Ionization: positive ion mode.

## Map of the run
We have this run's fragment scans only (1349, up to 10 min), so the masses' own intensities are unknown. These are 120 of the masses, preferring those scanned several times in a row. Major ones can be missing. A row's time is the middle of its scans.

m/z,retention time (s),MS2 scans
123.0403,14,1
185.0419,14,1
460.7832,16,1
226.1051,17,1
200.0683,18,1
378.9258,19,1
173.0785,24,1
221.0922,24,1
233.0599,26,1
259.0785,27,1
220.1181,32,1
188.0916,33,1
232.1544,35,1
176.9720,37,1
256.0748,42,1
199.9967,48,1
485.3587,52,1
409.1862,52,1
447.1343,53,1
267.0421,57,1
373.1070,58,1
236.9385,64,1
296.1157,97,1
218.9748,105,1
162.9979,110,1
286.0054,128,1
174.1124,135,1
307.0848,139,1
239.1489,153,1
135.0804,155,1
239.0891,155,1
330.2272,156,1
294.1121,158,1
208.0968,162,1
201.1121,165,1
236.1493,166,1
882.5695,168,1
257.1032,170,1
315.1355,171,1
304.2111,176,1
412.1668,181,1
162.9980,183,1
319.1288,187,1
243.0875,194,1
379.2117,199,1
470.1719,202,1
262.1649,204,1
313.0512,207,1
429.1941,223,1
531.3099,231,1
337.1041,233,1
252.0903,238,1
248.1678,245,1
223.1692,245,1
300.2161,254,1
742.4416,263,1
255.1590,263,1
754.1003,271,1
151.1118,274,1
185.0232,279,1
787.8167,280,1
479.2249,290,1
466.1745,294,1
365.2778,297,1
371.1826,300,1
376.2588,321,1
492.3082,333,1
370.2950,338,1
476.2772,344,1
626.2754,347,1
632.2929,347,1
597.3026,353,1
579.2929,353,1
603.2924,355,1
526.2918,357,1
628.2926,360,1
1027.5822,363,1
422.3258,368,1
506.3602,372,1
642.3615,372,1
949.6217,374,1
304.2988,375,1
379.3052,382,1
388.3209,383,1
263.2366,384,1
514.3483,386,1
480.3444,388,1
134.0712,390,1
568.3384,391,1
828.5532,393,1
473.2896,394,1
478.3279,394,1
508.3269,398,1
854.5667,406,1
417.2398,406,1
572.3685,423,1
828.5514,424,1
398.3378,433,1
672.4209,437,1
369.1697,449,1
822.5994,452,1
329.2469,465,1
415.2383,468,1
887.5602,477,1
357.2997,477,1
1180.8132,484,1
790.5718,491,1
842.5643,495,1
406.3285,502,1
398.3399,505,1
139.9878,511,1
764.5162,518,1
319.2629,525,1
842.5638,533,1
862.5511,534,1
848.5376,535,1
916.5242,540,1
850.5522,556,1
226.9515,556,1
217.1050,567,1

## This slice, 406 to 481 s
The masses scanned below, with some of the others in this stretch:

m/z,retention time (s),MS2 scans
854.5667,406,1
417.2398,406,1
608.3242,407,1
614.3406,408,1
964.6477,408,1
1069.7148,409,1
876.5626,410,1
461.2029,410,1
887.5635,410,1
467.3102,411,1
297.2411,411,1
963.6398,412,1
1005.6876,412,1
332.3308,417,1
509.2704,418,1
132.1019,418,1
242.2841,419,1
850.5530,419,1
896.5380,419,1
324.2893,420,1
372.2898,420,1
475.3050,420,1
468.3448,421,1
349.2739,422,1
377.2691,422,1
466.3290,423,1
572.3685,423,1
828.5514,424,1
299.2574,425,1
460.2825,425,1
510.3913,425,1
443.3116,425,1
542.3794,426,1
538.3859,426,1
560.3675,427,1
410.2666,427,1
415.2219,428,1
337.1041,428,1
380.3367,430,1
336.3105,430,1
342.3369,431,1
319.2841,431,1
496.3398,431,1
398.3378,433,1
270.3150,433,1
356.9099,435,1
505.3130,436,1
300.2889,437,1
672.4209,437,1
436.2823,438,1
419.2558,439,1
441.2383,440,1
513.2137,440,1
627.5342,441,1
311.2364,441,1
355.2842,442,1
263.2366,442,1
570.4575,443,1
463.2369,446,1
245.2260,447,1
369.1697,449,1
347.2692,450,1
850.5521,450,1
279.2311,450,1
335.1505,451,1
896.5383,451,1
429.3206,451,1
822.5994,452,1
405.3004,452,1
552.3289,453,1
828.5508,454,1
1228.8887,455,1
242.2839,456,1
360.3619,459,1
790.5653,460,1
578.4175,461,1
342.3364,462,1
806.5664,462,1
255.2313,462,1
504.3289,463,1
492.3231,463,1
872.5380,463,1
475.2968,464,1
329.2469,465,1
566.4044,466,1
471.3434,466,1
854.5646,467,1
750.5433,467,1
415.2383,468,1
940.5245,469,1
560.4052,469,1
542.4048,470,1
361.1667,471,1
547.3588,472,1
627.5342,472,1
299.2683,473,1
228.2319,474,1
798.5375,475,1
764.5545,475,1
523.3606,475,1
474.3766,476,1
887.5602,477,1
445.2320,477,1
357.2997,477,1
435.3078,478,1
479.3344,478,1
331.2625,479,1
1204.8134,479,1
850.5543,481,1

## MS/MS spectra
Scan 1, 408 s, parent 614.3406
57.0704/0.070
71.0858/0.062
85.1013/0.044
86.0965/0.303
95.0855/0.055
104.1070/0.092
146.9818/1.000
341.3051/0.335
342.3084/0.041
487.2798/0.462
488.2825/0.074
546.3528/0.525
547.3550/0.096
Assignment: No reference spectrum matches. No formula scored well. Low-mass fragments fit 104.1070 C5H14NO+, 95.0855 C7H11+, 86.0965 C5H12N+, 71.0858 C5H11+, 57.0704 C4H9+.

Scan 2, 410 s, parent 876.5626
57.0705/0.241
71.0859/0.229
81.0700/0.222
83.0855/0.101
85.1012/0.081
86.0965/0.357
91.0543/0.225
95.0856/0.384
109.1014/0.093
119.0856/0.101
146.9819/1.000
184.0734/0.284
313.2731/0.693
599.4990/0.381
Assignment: Best ion formula, uncertain: C43H83NNaO15+. This ion alone may not settle the call.
Peaks:
57.0705 C4H9+
71.0859 C5H11+
81.0700 C6H9+
83.0855 C6H11+
85.1012 C6H13+
86.0965 C5H12N+
91.0543 C7H7+
95.0856 C7H11+
109.1014 C8H13+
119.0856 C9H11+
313.2731 C19H37O3+
599.4990 C37H68NaO4+

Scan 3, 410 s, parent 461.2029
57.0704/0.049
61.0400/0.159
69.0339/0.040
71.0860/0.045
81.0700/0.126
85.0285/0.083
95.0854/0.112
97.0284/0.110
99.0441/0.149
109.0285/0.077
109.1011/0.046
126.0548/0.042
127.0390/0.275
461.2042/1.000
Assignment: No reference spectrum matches. Tentative formulas, best first: C22H29N4O7+ 0.33. Low-mass fragments fit 127.0390 C6H7O3+, 126.0548 C6H8NO2+, 109.1011 C8H13+, 109.0285 C6H5O2+, 99.0441 C5H7O2+, 97.0284 C5H5O2+, 95.0854 C7H11+, 85.0285 C4H5O2+, 81.0700 C6H9+, 71.0860 C5H11+, 69.0339 C4H5O+, 57.0704 C4H9+.

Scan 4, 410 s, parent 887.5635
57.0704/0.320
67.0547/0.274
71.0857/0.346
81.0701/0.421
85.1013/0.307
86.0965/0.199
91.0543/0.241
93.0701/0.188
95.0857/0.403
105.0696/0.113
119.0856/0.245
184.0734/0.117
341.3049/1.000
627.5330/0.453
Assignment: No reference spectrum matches. No formula scored well. Low-mass fragments fit 119.0856 C9H11+, 105.0696 C8H9+, 95.0857 C7H11+, 93.0701 C7H9+, 91.0543 C7H7+, 86.0965 C5H12N+, 85.1013 C6H13+, 81.0701 C6H9+, 71.0857 C5H11+, 67.0547 C5H7+, 57.0704 C4H9+. Commonly read as 91.0543 (benzyl or tropylium), though other structures fit.

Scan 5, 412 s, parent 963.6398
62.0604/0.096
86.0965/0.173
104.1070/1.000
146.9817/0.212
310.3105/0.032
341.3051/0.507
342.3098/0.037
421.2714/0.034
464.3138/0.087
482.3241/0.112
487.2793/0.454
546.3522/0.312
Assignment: The ion is C46H97N2O14P2+. A better scan would help confirm this.
Peaks:
62.0604 C2H8NO+
86.0965 C5H12N+
104.1070 C5H14NO+
341.3051 C21H41O3+
464.3138 C23H47NO6P+
482.3241 C23H49NO7P+

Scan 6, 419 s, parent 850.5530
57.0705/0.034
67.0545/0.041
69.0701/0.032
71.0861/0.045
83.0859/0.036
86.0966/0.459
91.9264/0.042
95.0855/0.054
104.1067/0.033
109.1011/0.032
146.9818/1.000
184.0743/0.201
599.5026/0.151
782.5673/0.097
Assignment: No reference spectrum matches. No formula scored well. Low-mass fragments fit 95.0855 C7H11+, 86.0966 C5H12N+.

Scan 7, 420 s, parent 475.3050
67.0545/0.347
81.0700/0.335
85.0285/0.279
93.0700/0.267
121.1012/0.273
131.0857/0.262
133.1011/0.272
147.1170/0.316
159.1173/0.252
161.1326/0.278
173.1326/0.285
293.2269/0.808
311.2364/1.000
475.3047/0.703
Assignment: Best ion formula, uncertain: C28H43O6+. A better scan would help confirm this.
Peaks:
67.0545 C5H7+
81.0700 C6H9+
85.0285 C4H5O2+
93.0700 C7H9+
121.1012 C9H13+
131.0857 C10H11+
133.1011 C10H13+
147.1170 C11H15+
159.1173 C12H15+
161.1326 C12H17+
173.1326 C13H17+
293.2269 C22H29+
311.2364 C22H31O+
475.3047 C28H43O6+ (precursor)

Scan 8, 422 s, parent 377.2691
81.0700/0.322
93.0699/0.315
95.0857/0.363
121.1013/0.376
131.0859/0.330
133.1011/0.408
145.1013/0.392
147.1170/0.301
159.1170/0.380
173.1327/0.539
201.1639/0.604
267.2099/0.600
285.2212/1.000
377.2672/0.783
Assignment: Probably MG 20:5, C23H36O4, as [M+H]+.
Peaks:
81.0700 C6H9+
93.0699 C7H9+
95.0857 C7H11+
121.1013 C9H13+
131.0859 C10H11+
133.1011 C10H13+
145.1013 C11H13+
147.1170 C11H15+
159.1170 C12H15+
173.1327 C13H17+
201.1639 C15H21+
267.2099 C20H27+
285.2212 C20H29O+ loss of C3H8O3
377.2672 C23H37O4+ (precursor)

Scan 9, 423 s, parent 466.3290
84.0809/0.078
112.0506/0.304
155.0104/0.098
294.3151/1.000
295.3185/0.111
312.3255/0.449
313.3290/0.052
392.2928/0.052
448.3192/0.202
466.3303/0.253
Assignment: Probably LPE O-18:1, C23H48NO6P, as [M+H]+.
Peaks:
84.0809 C5H10N+
155.0104 C3H8O5P+
294.3151 C20H40N+
312.3255 C20H42NO+
392.2928 C20H43NO4P+ loss of C3H6O2
448.3192 C23H47NO5P+ loss of H2O
466.3303 C23H49NO6P+ (precursor)

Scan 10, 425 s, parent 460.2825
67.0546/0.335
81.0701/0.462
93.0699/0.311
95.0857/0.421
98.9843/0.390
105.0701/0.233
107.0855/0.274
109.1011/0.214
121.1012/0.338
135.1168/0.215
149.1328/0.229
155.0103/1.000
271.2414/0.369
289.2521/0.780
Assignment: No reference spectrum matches. Tentative formulas, best first: C23H43NO6P+ 0.39. Low-mass fragments fit 149.1328 C11H17+, 135.1168 C10H15+, 121.1012 C9H13+, 109.1011 C8H13+, 107.0855 C8H11+, 105.0701 C8H9+, 95.0857 C7H11+, 93.0699 C7H9+, 81.0701 C6H9+, 67.0546 C5H7+.

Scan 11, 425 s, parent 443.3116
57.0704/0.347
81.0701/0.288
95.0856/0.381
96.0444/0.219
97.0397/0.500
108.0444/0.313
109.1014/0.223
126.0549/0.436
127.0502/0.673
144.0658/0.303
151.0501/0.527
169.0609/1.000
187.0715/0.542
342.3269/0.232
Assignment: Best ion formula, uncertain: C23H43N2O6+.
Peaks:
57.0704 C4H9+
81.0701 C6H9+
95.0856 C7H11+
96.0444 C5H6NO+
97.0397 C4H5N2O+
108.0444 C6H6NO+
109.1014 C8H13+
126.0549 C6H8NO2+
127.0502 C5H7N2O2+
144.0658 C6H10NO3+
151.0501 C7H7N2O2+
169.0609 C7H9N2O3+
187.0715 C7H11N2O4+

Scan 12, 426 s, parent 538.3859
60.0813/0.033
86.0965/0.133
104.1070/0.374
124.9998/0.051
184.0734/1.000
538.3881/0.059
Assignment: Fragments are those of a lysophosphatidylcholine. Mass fits LPC 19:0, C27H56NO7P, as [M+H]+.
Peaks:
86.0965 C5H12N+
104.1070 C5H14NO+
124.9998 C2H6O4P+
184.0734 C5H15NO4P+
538.3881 C27H57NO7P+ (precursor)

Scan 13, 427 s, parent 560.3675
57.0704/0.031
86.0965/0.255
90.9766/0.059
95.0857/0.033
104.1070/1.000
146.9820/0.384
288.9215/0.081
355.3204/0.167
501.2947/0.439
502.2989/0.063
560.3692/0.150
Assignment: Elutes with scan 12, and the two masses fit one molecule, C27H56NO7P, as [M+H]+ there and [M+Na]+ here. Probably LPC 19:0, C27H56NO7P, as [M+Na]+.
Peaks:
86.0965 C5H12N+
104.1070 C5H14NO+
146.9820 C2H5NaO4P+
355.3204 C22H43O3+
501.2947 C24H47NaO7P+ loss of C3H9N
560.3692 C27H56NNaO7P+ (precursor)

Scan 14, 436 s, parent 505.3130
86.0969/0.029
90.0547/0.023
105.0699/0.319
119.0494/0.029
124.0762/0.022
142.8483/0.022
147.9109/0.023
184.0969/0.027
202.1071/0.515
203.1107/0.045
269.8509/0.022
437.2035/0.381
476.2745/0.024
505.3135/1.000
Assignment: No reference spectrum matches. No formula scored well. Low-mass fragments fit 105.0699 C8H9+, 86.0969 C5H12N+.

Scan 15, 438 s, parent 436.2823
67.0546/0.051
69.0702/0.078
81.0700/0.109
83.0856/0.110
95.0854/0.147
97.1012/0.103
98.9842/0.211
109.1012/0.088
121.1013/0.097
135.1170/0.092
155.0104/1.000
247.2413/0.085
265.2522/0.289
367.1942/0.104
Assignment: Best ion formula, uncertain: C21H43NO6P+.
Peaks:
67.0546 C5H7+
69.0702 C5H9+
81.0700 C6H9+
83.0856 C6H11+
95.0854 C7H11+
97.1012 C7H13+
98.9842 H4O4P+
109.1012 C8H13+
121.1013 C9H13+
135.1170 C10H15+
155.0104 C3H8O5P+
247.2413 C18H31+
265.2522 C18H33O+

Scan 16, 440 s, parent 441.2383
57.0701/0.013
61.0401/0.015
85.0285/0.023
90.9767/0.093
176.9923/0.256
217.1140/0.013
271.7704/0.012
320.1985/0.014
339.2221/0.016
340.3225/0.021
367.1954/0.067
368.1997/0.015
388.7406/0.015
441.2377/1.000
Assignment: [M+Na]+ of C21H39O6P; a weak lead is CPA(18:1(9Z)/0:0), CCCCCCCCC=CCCCCCCCC(=O)OCC1COP(=O)(O)O1 or something close to it. A better scan would help confirm this.
Peaks:
57.0701 C4H9+
85.0285 C4H5O2+
176.9923 C3H7NaO5P+
441.2377 C21H39NaO6P+ (precursor)

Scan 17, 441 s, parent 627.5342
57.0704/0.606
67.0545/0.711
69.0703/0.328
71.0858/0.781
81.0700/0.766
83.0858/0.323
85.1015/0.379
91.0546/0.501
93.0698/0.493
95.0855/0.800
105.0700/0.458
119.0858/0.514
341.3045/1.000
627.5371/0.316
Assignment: Best ion formula, uncertain: C41H71O4+.
Peaks:
57.0704 C4H9+
67.0545 C5H7+
69.0703 C5H9+
71.0858 C5H11+
81.0700 C6H9+
83.0858 C6H11+
85.1015 C6H13+
91.0546 C7H7+
93.0698 C7H9+
95.0855 C7H11+
105.0700 C8H9+
119.0858 C9H11+
341.3045 C21H41O3+
627.5371 C41H71O4+ (precursor)

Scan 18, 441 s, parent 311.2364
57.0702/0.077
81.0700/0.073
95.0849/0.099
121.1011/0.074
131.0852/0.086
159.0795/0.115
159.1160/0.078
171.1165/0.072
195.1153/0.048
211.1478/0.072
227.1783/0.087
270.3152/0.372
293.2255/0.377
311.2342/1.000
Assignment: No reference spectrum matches. No formula scored well. Losses from the precursor: H2O to 293.2255. Low-mass fragments fit 171.1165 C13H15+, 131.0852 C10H11+, 121.1011 C9H13+, 95.0849 C7H11+, 81.0700 C6H9+, 57.0702 C4H9+.

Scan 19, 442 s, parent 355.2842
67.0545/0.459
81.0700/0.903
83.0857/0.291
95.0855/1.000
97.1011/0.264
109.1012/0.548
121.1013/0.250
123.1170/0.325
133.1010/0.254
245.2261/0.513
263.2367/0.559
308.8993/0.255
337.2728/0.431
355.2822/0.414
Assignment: Ion C21H39O4+, likely [M+H]+ of C21H38O4; structure open.
Peaks:
67.0545 C5H7+
81.0700 C6H9+
83.0857 C6H11+
95.0855 C7H11+
97.1011 C7H13+
109.1012 C8H13+
121.1013 C9H13+
123.1170 C9H15+
133.1010 C10H13+
245.2261 C18H29+
263.2367 C18H31O+ loss of C3H8O3
337.2728 C21H37O3+ loss of H2O
355.2822 C21H39O4+ (precursor)

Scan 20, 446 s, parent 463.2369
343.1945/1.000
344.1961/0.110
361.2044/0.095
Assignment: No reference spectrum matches. Tentative formulas, best first: C23H35N4O4S+ 0.47.

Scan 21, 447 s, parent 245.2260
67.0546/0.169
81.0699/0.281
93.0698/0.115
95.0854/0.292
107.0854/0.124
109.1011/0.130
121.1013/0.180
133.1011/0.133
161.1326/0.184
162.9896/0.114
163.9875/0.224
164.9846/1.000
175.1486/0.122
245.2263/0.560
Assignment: The ion is C18H29+.
Peaks:
67.0546 C5H7+
81.0699 C6H9+
93.0698 C7H9+
95.0854 C7H11+
107.0854 C8H11+
109.1011 C8H13+
121.1013 C9H13+
133.1011 C10H13+
161.1326 C12H17+ loss of C6H12
175.1486 C13H19+ loss of C5H10
245.2263 C18H29+ (precursor)

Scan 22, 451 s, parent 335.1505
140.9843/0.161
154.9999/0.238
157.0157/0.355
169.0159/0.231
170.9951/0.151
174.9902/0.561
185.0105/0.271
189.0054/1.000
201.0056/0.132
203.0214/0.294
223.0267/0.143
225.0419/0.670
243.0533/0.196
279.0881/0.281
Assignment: Probably not a sample metabolite as such: nickel adduct ion, NiC16H27N3O+.

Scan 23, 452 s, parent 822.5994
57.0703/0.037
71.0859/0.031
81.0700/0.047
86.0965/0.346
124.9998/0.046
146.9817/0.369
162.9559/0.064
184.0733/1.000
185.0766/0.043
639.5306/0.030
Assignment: Best ion formula, uncertain: C47H85NO8P+.
Peaks:
81.0700 C6H9+
86.0965 C5H12N+
124.9998 C2H6O4P+
184.0733 C5H15NO4P+

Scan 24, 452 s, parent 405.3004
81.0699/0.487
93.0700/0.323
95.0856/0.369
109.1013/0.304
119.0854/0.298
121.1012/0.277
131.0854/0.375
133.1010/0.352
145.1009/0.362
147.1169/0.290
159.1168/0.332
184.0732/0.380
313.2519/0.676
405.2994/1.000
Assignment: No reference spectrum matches. No formula scored well. Low-mass fragments fit 159.1168 C12H15+, 147.1169 C11H15+, 145.1009 C11H13+, 133.1010 C10H13+, 131.0854 C10H11+, 121.1012 C9H13+, 119.0854 C9H11+, 109.1013 C8H13+, 95.0856 C7H11+, 93.0700 C7H9+, 81.0699 C6H9+.

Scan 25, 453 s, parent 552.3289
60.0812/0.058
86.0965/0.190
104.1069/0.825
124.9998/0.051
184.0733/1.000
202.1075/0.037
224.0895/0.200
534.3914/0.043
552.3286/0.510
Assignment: A weak lead: LPC 18:2;O2, C26H50NO9P, [M+H]+.
Peaks:
60.0812 C3H10N+
86.0965 C5H12N+
104.1069 C5H14NO+
124.9998 C2H6O4P+
184.0733 C5H15NO4P+
552.3286 C26H51NO9P+ (precursor)

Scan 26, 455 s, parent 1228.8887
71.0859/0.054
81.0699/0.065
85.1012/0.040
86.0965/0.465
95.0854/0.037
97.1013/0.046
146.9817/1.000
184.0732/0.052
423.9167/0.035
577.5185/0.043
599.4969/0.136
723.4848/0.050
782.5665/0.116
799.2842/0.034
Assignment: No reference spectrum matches. No formula scored well. Low-mass fragments fit 86.0965 C5H12N+, 81.0699 C6H9+, 71.0859 C5H11+.

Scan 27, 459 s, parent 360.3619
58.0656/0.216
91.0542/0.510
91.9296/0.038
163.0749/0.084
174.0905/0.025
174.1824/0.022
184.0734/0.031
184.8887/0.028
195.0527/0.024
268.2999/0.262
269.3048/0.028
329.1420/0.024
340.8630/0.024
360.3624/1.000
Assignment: [M]+ of C25H46N: Cetalkonium, CCCCCCCCCCCCCCCC[N+](C)(C)Cc1ccccc1, or an isomer much like it. Class: Benzene and substituted derivatives. A better scan would help confirm this.
Peaks:
58.0656 C3H8N+
91.0542 C7H7+
268.2999 C18H38N+ loss of C7H8
360.3624 C25H46N+ (precursor)

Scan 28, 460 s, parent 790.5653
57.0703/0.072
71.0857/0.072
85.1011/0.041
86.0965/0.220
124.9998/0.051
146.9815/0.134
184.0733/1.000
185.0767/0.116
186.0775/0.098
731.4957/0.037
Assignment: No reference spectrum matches. No formula scored well. Low-mass fragments fit 86.0965 C5H12N+, 71.0857 C5H11+, 57.0703 C4H9+.

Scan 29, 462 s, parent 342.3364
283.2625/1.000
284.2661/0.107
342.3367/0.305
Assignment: [M]+ of C21H44NO2; a weak lead is hexadecanoylcholine, CCCCCCCCCCCCCCCC(=O)OCC[N+](C)(C)C or something close to it. Class: Organonitrogen compounds.
Peaks:
283.2625 C18H35O2+ loss of C3H9N
342.3367 C21H44NO2+ (precursor)

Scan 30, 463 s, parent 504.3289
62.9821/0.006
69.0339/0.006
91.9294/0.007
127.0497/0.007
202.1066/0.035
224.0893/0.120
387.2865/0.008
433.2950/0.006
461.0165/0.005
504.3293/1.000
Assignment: Ion C27H47NNaO6+, likely [M+Na]+ of C27H47NO6; structure open.
Peaks:
69.0339 C4H5O+
202.1066 C9H16NO4+
224.0893 C9H15NNaO4+
387.2865 C23H40NaO3+
433.2950 C26H41O5+
504.3293 C27H47NNaO6+ (precursor)

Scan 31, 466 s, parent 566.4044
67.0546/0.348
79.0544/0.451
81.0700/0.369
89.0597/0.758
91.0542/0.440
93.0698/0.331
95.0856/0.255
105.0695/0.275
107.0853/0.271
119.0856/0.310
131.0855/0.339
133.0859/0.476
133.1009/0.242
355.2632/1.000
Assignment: Ion C32H56NO7+, likely [M+NH4]+ of C32H52O7; structure open.
Peaks:
67.0546 C5H7+
79.0544 C6H7+
81.0700 C6H9+
91.0542 C7H7+
93.0698 C7H9+
95.0856 C7H11+
105.0695 C8H9+
107.0853 C8H11+
119.0856 C9H11+
131.0855 C10H11+
133.1009 C10H13+

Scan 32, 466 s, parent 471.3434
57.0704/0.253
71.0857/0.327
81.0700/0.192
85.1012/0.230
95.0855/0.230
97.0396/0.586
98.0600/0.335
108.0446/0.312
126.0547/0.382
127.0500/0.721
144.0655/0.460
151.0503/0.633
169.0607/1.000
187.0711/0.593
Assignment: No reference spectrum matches. No formula scored well. Low-mass fragments fit 169.0607 C7H9N2O3+, 144.0655 C6H10NO3+, 127.0500 C5H7N2O2+, 126.0547 C6H8NO2+, 108.0446 C6H6NO+, 98.0600 C5H8NO+, 97.0396 C4H5N2O+, 95.0855 C7H11+, 85.1012 C6H13+, 81.0700 C6H9+, 71.0857 C5H11+, 57.0704 C4H9+.

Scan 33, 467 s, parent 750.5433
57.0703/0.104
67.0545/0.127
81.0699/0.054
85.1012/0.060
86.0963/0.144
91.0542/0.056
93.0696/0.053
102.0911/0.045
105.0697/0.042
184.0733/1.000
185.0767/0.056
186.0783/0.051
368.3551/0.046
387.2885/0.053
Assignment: Ion C43H77NO7P+, likely [M+H]+ of C43H76NO7P; structure open. Class: Glycerophospholipids.
Peaks:
57.0703 C4H9+
67.0545 C5H7+
81.0699 C6H9+
85.1012 C6H13+
86.0963 C5H12N+
91.0542 C7H7+
93.0696 C7H9+
102.0911 C5H12NO+
105.0697 C8H9+
184.0733 C5H15NO4P+
387.2885 C25H39O3+

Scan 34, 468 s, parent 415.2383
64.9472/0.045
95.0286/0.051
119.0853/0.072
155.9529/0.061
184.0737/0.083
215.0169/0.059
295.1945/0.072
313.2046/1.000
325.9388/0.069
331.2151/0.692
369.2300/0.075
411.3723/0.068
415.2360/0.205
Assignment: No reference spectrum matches. Tentative formulas, best first: C24H32FN2O3+ 0.23. Low-mass fragments fit 119.0853 C9H11+.

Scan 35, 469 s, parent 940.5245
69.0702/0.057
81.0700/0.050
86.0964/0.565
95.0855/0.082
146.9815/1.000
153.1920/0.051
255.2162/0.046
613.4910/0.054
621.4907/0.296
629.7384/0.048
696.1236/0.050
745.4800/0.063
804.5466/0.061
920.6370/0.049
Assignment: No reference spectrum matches. No formula scored well. Low-mass fragments fit 95.0855 C7H11+, 86.0964 C5H12N+, 81.0700 C6H9+, 69.0702 C5H9+. Commonly read as 86.0964 (leucine or isoleucine immonium), though other structures fit.

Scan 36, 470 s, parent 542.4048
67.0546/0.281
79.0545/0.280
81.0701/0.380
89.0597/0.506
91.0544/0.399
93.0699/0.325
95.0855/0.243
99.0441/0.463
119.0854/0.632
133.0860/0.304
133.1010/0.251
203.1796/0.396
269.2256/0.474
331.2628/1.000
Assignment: Ion C30H56NO7+, likely [M+NH4]+ of C30H52O7; structure open. Class: Fatty Acyls.
Peaks:
67.0546 C5H7+
79.0545 C6H7+
81.0701 C6H9+
91.0544 C7H7+
93.0699 C7H9+
95.0855 C7H11+
99.0441 C5H7O2+
119.0854 C9H11+
133.1010 C10H13+
203.1796 C15H23+
269.2256 C20H29+

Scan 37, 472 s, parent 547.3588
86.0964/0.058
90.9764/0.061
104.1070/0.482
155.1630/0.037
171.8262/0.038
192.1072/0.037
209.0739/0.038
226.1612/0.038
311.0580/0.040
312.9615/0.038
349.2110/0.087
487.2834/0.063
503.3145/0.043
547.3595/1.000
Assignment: Elutes with scan 36, and together they fit one molecule, C30H52O7, as [M+NH4]+ there and [M+Na]+ here. Going by this scan only: A weak lead: PC O-18:0, C26H54NO7P, [M+Na]+. The selected precursor is its M+1 isotope peak.

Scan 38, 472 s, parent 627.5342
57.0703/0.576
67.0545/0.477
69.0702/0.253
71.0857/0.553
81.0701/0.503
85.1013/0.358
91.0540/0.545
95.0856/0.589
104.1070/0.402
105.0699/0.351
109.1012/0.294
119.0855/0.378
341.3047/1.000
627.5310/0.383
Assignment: Best ion formula, uncertain: C41H71O4+.
Peaks:
57.0703 C4H9+
67.0545 C5H7+
69.0702 C5H9+
71.0857 C5H11+
81.0701 C6H9+
85.1013 C6H13+
91.0540 C7H7+
95.0856 C7H11+
105.0699 C8H9+
109.1012 C8H13+
119.0855 C9H11+
341.3047 C21H41O3+
627.5310 C41H71O4+ (precursor)

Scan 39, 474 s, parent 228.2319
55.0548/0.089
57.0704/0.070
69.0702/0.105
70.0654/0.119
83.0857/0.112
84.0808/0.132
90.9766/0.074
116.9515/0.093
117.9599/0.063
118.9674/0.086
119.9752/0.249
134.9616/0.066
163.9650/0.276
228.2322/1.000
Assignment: Best ion formula, uncertain: C14H30NO+. A better scan would help confirm this.

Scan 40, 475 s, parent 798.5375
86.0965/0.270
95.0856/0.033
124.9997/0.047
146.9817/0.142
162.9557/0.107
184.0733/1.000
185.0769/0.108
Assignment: Best ion formula, uncertain: C45H78NNaO7P+. This ion alone may not settle the call.
Peaks:
86.0965 C5H12N+
146.9817 C2H5NaO4P+

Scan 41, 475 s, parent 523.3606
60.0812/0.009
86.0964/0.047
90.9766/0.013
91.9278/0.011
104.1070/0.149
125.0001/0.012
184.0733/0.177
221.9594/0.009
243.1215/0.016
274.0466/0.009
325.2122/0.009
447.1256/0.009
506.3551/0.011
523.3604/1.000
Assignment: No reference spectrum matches. No formula scored well. Low-mass fragments fit 104.1070 C5H14NO+, 86.0964 C5H12N+. Commonly read as 104.1070 (choline), though other structures fit.

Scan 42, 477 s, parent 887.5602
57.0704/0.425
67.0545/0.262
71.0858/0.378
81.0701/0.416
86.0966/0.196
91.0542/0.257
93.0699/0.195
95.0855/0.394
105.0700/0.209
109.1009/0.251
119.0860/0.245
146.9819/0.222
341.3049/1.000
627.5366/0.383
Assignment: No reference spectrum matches. No formula scored well. Low-mass fragments fit 119.0860 C9H11+, 109.1009 C8H13+, 105.0700 C8H9+, 95.0855 C7H11+, 93.0699 C7H9+, 91.0542 C7H7+, 86.0966 C5H12N+, 81.0701 C6H9+, 71.0858 C5H11+, 67.0545 C5H7+, 57.0704 C4H9+. Commonly read as 91.0542 (benzyl or tropylium), though other structures fit.

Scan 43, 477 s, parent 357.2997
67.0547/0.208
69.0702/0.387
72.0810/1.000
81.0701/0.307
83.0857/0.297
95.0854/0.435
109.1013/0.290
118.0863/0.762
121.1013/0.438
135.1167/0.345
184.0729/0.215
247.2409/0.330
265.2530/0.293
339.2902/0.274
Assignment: The ion is C21H41O4+. Class: Glycerolipids.
Peaks:
67.0547 C5H7+
69.0702 C5H9+
81.0701 C6H9+
83.0857 C6H11+
95.0854 C7H11+
109.1013 C8H13+
121.1013 C9H13+
135.1167 C10H15+
265.2530 C18H33O+ loss of C3H8O3
339.2902 C21H39O3+ loss of H2O

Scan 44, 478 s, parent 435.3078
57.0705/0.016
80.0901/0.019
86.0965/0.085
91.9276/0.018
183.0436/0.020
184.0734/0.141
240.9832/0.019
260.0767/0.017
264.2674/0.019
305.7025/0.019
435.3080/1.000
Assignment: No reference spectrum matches. No formula scored well. Low-mass fragments fit 86.0965 C5H12N+, 57.0705 C4H9+.

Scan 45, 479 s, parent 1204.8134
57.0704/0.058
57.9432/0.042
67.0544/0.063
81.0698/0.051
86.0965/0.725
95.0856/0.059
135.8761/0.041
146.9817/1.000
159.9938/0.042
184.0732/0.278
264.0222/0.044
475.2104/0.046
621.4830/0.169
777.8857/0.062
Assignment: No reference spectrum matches. No formula scored well. Low-mass fragments fit 95.0856 C7H11+, 86.0965 C5H12N+, 81.0698 C6H9+, 67.0544 C5H7+, 57.0704 C4H9+.

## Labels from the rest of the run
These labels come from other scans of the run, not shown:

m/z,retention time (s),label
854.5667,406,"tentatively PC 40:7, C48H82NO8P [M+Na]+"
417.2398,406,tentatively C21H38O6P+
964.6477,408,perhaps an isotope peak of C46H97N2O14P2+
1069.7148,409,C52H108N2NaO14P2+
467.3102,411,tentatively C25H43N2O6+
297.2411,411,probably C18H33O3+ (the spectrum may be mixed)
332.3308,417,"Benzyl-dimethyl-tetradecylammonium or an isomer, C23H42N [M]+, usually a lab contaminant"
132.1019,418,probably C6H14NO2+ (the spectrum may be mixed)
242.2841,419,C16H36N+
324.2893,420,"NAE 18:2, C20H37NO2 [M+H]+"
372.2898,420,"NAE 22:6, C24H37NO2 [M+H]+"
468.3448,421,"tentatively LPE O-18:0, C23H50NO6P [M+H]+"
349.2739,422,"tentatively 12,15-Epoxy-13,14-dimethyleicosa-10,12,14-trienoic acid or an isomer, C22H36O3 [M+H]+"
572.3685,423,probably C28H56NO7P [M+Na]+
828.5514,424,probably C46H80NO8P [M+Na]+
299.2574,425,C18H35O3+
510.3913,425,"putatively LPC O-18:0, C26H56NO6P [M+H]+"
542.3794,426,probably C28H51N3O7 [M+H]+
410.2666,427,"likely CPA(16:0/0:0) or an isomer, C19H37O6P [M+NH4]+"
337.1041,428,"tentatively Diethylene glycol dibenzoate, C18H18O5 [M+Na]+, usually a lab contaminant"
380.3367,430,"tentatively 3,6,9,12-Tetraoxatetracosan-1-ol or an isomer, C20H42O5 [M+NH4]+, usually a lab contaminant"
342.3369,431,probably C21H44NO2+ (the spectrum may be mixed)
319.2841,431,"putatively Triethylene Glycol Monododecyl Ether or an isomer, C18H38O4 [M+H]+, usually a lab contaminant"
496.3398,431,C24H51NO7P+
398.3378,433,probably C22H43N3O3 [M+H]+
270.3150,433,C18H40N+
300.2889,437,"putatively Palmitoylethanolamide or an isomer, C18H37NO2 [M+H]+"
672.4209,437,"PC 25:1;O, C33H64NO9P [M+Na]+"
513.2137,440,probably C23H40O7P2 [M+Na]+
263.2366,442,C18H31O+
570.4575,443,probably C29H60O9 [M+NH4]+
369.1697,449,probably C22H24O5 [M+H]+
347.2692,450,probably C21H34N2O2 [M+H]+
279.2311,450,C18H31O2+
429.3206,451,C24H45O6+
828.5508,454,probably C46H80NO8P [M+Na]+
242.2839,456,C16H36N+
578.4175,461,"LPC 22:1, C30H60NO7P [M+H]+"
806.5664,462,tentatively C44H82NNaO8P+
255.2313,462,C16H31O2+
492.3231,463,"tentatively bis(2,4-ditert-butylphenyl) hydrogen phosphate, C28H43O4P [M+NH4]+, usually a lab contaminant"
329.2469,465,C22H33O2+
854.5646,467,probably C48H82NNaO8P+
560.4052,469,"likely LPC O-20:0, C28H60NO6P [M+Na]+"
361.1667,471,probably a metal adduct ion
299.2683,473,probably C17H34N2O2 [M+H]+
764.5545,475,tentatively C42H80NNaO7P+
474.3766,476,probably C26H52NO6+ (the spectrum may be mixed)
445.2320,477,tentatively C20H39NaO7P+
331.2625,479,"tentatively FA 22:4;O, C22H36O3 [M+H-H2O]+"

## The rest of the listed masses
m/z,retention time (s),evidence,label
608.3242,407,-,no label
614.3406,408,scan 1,no label
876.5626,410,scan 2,tentatively C43H83NNaO15+
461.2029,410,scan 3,no label
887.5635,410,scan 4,no label
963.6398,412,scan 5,probably C46H97N2O14P2+
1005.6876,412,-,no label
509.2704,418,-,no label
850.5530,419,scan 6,no label
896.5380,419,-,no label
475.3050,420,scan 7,tentatively C28H43O6+
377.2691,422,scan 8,"likely MG 20:5, C23H36O4 [M+H]+"
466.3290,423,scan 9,"likely LPE O-18:1, C23H48NO6P [M+H]+"
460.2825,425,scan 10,no label
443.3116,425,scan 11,tentatively C23H43N2O6+
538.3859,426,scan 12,"LPC 19:0, C27H56NO7P [M+H]+"
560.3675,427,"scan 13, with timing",probably [M+Na]+ of the molecule that gives 538.3859 (LPC 19:0)
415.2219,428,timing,probably [M+Na]+ of the molecule that gives 410.2666 (likely CPA(16:0/0:0) or an isomer)
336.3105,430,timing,"probably [M+NH4]+ of the molecule that gives 319.2841 (putatively Triethylene Glycol Monododecyl Ether or an isomer), usually a lab contaminant"
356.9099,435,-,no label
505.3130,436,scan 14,no label
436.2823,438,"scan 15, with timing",probably [M+NH4]+ of the molecule that gives 441.2383 (tentatively CPA(18:1(9Z)/0:0) or an isomer)
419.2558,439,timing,probably [M+H]+ of the molecule that gives 441.2383 (tentatively CPA(18:1(9Z)/0:0) or an isomer)
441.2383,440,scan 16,"tentatively CPA(18:1(9Z)/0:0) or an isomer, C21H39O6P [M+Na]+"
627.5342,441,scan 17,tentatively C41H71O4+
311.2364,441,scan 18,no label
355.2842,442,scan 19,probably C21H38O4 [M+H]+
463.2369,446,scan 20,no label
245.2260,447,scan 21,C18H29+
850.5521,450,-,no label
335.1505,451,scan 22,probably a nickel adduct ion
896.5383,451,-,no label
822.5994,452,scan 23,tentatively C47H85NO8P+
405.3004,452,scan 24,no label
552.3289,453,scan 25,"tentatively LPC 18:2;O2, C26H50NO9P [M+H]+"
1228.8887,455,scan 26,no label
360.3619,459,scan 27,"likely Cetalkonium or an isomer, C25H46N [M]+, usually a lab contaminant"
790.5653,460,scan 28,no label
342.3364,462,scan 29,"tentatively hexadecanoylcholine or an isomer, C21H44NO2 [M]+"
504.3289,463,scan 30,probably C27H47NO6 [M+Na]+
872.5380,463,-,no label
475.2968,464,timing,"probably [M+H]+ of the molecule that gives 492.3231 (C28H43O4P), usually a lab contaminant"
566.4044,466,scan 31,probably C32H52O7 [M+NH4]+
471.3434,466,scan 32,no label
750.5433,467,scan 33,probably C43H76NO7P [M+H]+
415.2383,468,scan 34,no label
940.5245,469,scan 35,no label
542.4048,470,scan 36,probably C30H52O7 [M+NH4]+
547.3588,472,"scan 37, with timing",probably [M+Na]+ of the molecule that gives 542.4048 (C30H52O7)
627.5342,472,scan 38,tentatively C41H71O4+
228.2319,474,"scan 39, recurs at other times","tentatively C14H30NO+ (perhaps background, or a peak's tail)"
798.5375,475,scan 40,tentatively C45H78NNaO7P+
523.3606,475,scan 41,no label
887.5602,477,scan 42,no label
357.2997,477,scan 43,C21H41O4+
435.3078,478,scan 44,no label
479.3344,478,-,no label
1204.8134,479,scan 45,no label
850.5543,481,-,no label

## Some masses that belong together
- At 426 s, 2 masses probably come from one molecule, LPC 19:0 (C27H56NO7P): 538.3859 [M+H]+ and 560.3675 [M+Na]+.
- At 427 s, 2 masses probably come from one molecule, likely CPA(16:0/0:0) or an isomer (C19H37O6P): 410.2666 [M+NH4]+ and 415.2219 [M+Na]+.
- At 431 s, 2 masses probably come from one molecule, putatively Triethylene Glycol Monododecyl Ether or an isomer (C18H38O4), usually a lab contaminant: 319.2841 [M+H]+ and 336.3105 [M+NH4]+.
- At 440 s, 3 masses probably come from one molecule, tentatively CPA(18:1(9Z)/0:0) or an isomer (C21H39O6P): 441.2383 [M+Na]+, 419.2558 [M+H]+ and 436.2823 [M+NH4]+.
- At 463 s, 2 masses probably come from one molecule, tentatively bis(2,4-ditert-butylphenyl) hydrogen phosphate (C28H43O4P), usually a lab contaminant: 492.3231 [M+NH4]+ and 475.2968 [M+H]+.
- At 470 s, 2 masses probably come from one molecule, C30H52O7: 542.4048 [M+NH4]+ and 547.3588 [M+Na]+.